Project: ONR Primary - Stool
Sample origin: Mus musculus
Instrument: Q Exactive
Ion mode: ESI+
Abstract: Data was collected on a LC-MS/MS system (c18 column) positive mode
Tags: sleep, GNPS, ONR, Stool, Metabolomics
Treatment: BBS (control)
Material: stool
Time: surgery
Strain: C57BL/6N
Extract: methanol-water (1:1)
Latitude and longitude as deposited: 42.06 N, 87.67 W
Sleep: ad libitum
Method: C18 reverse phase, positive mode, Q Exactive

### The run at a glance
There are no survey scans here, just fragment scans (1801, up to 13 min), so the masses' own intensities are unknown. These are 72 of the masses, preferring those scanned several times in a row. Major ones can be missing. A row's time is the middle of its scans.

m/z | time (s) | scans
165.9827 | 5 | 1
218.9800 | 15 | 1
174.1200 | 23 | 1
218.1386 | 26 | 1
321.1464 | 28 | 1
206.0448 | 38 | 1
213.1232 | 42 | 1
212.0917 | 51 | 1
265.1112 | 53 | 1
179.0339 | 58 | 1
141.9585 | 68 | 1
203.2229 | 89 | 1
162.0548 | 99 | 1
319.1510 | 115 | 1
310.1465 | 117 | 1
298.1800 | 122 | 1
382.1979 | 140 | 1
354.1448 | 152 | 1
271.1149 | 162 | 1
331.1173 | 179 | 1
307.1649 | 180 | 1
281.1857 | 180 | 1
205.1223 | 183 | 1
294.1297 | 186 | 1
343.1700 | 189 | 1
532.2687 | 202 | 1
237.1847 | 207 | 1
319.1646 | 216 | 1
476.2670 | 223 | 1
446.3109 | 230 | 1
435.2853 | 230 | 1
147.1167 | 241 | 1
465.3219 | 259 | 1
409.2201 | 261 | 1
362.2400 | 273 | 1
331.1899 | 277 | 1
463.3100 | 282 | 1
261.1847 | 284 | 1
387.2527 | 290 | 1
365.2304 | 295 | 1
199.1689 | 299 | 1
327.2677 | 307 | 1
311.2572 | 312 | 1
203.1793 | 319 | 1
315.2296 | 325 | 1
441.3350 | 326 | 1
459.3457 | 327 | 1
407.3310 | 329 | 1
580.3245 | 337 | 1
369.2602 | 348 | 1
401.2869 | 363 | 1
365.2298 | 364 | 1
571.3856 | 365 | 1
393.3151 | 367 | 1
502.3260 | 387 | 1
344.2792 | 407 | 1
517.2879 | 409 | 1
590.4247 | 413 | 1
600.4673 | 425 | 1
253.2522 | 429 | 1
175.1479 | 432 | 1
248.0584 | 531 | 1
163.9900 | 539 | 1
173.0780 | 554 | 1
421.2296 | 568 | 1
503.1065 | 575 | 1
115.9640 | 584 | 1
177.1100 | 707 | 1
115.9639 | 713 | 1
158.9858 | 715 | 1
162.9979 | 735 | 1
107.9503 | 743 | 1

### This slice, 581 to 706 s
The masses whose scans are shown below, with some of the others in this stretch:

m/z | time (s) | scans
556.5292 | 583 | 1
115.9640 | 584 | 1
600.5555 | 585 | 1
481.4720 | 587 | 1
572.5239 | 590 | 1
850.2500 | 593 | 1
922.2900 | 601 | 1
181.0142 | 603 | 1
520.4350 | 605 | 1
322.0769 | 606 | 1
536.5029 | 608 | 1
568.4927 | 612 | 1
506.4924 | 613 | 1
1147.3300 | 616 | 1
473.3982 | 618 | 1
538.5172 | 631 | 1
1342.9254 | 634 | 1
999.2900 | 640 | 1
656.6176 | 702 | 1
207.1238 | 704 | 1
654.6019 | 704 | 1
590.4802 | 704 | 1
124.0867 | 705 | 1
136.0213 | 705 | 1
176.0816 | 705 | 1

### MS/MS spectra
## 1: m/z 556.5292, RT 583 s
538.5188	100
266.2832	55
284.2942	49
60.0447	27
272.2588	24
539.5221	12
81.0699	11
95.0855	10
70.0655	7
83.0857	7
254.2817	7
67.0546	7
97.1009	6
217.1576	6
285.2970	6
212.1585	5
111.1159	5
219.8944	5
Likely formula C34H69NO4 ([M+H]+, ion C34H70NO4+). Confidence 0.95. Class: Sphingolipids.
Peak formulas, by exact mass:
60.0447 = C2H6NO+
67.0546 = C5H7+
70.0655 = C4H8N+
81.0699 = C6H9+
83.0857 = C6H11+
95.0855 = C7H11+
97.1009 = C7H13+
111.1159 = C8H15+
217.1576 = C15H21O+
266.2832 = C18H36N+
272.2588 = C16H34NO2+
284.2942 = C18H38NO+
538.5188 = C34H68NO3+

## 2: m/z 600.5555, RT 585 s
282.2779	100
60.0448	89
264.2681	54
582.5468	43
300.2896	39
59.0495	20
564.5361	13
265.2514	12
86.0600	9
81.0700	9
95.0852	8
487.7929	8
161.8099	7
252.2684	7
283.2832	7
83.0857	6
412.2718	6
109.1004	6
Likely formula C36H73NO5 ([M+H]+, ion C36H74NO5+). Confidence 0.97. Class: Sphingolipids.
Peak formulas, by exact mass:
59.0495 = C3H7O+
60.0448 = C2H6NO+
81.0700 = C6H9+
83.0857 = C6H11+
86.0600 = C4H8NO+
95.0852 = C7H11+
109.1004 = C8H13+
252.2684 = C17H34N+
264.2681 = C18H34N+
265.2514 = C18H33O+
282.2779 = C18H36NO+
300.2896 = C18H38NO2+
564.5361 = C36H70NO3+
582.5468 = C36H72NO4+

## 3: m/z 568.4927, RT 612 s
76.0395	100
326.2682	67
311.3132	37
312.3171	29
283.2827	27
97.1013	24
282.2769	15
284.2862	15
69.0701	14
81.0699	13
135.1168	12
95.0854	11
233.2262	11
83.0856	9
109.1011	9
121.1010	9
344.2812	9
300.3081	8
Likely formula C34H65NO5 ([M+H]+, ion C34H66NO5+). Confidence 0.99. Class: Carboxylic acids and derivatives.
Peak formulas, by exact mass:
69.0701 = C5H9+
76.0395 = C2H6NO2+
81.0699 = C6H9+
83.0856 = C6H11+
95.0854 = C7H11+
97.1013 = C7H13+
109.1011 = C8H13+
121.1010 = C9H13+
135.1168 = C10H15+
233.2262 = C17H29+
326.2682 = C19H36NO3+
Possible structures for C34H65NO5 [M+H]+ (probability):
CC(C)CCCCCCCCCCCC(=O)OC(CCCCCCCCCCCC(C)C)CC(=O)NCC(=O)O (0.45)
CCCCCCCCCCCCCCC(CC(=O)NCC(=O)O)OC(=O)CCCCCCCCCCCC(C)C (0.04)
other (0.51)

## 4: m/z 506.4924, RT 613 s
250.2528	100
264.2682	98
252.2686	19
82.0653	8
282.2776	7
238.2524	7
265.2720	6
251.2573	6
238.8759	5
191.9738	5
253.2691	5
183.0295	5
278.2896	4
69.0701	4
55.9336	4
[M+H-H2O]+ of Cer 33:1;O2, C33H65NO3 (rule-based lipid annotation). Only the total of carbons and double bonds is known.
Peak formulas, by exact mass:
69.0701 = C5H9+
82.0653 = C5H8N+
238.2524 = C16H32N+
250.2528 = C17H32N+
252.2686 = C17H34N+
264.2682 = C18H34N+

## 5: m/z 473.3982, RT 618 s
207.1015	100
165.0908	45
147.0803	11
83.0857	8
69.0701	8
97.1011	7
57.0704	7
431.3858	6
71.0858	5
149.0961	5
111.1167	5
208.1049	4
Level 2: alpha-TOCHOPHERYL ACETATE | C31H52O3 | [M+H]+ | CC(=O)Oc1c(C)c(C)c2c(c1C)CCC(C)(CCCC(C)CCCC(C)CCCC(C)C)O2 Branching and double-bond position are not determined by this spectrum. Class: Prenol lipids.
Peak formulas, by exact mass:
57.0704 = C4H9+
69.0701 = C5H9+
71.0858 = C5H11+
83.0857 = C6H11+
97.1011 = C7H13+
111.1167 = C8H15+
147.0803 = C10H11O+
149.0961 = C10H13O+
165.0908 = C10H13O2+
207.1015 = C12H15O3+

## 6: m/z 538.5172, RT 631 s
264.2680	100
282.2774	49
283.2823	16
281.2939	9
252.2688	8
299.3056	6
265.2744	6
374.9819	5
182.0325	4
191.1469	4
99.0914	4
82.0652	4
ceramide; Cer 18:1;O2/16:0; C34H67NO3; [M+H]+. Double-bond positions are not determined.
Peak formulas, by exact mass:
252.2688 = C17H34N+
264.2680 = C18H34N+

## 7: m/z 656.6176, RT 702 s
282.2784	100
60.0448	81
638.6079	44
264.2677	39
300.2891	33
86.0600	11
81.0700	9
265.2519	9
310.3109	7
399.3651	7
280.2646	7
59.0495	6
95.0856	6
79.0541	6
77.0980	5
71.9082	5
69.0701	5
Likely formula C40H81NO5 ([M+H]+, ion C40H82NO5+). Confidence 0.97. Class: Sphingolipids.
Peak formulas, by exact mass:
59.0495 = C3H7O+
60.0448 = C2H6NO+
69.0701 = C5H9+
79.0541 = C6H7+
81.0700 = C6H9+
86.0600 = C4H8NO+
95.0856 = C7H11+
264.2677 = C18H34N+
265.2519 = C18H33O+
282.2784 = C18H36NO+
300.2891 = C18H38NO2+
310.3109 = C20H40NO+
638.6079 = C40H80NO4+

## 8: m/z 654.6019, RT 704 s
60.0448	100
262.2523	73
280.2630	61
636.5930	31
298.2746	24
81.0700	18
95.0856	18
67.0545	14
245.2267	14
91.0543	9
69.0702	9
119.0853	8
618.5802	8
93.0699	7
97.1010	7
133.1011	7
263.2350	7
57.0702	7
Likely formula C40H79NO5 ([M+H]+, ion C40H80NO5+). Confidence 0.97. Class: Sphingolipids.
Peak formulas, by exact mass:
57.0702 = C4H9+
60.0448 = C2H6NO+
67.0545 = C5H7+
69.0702 = C5H9+
81.0700 = C6H9+
91.0543 = C7H7+
93.0699 = C7H9+
95.0856 = C7H11+
97.1010 = C7H13+
119.0853 = C9H11+
133.1011 = C10H13+
245.2267 = C18H29+
262.2523 = C18H32N+
280.2630 = C18H34NO+
298.2746 = C18H36NO2+
618.5802 = C40H76NO3+
636.5930 = C40H78NO4+

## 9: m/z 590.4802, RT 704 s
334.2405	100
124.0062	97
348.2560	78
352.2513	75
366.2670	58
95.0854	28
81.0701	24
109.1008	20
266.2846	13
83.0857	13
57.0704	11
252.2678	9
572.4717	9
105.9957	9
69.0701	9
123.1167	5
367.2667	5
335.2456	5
C33H67NO5S, [M+H]+: C(CCCCCC)CCCCCCCCC(O)C(CS(=O)(=O)O)NC(=O)CCCCCCCCCCCCCC or an isomer (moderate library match). Chain isomers are possible.
Peak formulas, by exact mass:
81.0701 = C6H9+
95.0854 = C7H11+
109.1008 = C8H13+
123.1167 = C9H15+
124.0062 = C2H6NO3S+
252.2678 = C17H34N+
334.2405 = C17H36NO3S+
348.2560 = C18H38NO3S+
352.2513 = C17H38NO4S+
366.2670 = C18H40NO4S+
572.4717 = C33H66NO4S+

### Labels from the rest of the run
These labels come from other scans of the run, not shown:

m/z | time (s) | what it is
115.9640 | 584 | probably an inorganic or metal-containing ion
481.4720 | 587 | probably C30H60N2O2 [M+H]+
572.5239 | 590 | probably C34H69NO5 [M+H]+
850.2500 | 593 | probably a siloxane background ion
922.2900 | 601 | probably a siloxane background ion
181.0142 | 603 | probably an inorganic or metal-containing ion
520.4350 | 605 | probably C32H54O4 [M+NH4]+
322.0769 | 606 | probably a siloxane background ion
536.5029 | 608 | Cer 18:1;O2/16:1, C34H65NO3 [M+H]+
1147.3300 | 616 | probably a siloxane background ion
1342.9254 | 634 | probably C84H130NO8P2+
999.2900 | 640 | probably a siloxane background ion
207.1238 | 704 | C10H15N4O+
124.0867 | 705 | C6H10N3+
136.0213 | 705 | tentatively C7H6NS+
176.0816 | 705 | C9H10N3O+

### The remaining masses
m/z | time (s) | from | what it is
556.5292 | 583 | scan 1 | probably C34H69NO4 [M+H]+
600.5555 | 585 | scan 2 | probably C36H73NO5 [M+H]+
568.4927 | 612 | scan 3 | probably C34H65NO5 [M+H]+
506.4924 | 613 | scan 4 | Cer 33:1;O2, C33H65NO3 [M+H-H2O]+
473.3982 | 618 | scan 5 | putatively alpha-TOCHOPHERYL ACETATE or an isomer, C31H52O3 [M+H]+
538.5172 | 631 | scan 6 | Cer 18:1;O2/16:0, C34H67NO3 [M+H]+
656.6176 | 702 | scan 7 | probably C40H81NO5 [M+H]+
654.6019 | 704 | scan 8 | probably C40H79NO5 [M+H]+
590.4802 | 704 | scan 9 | tentatively CCCCCCCCCCCCCCCC(O)C(CS(=O)(=O)O)NC(=O)CCCCCCCCCCCCCC or an isomer, C33H67NO5S [M+H]+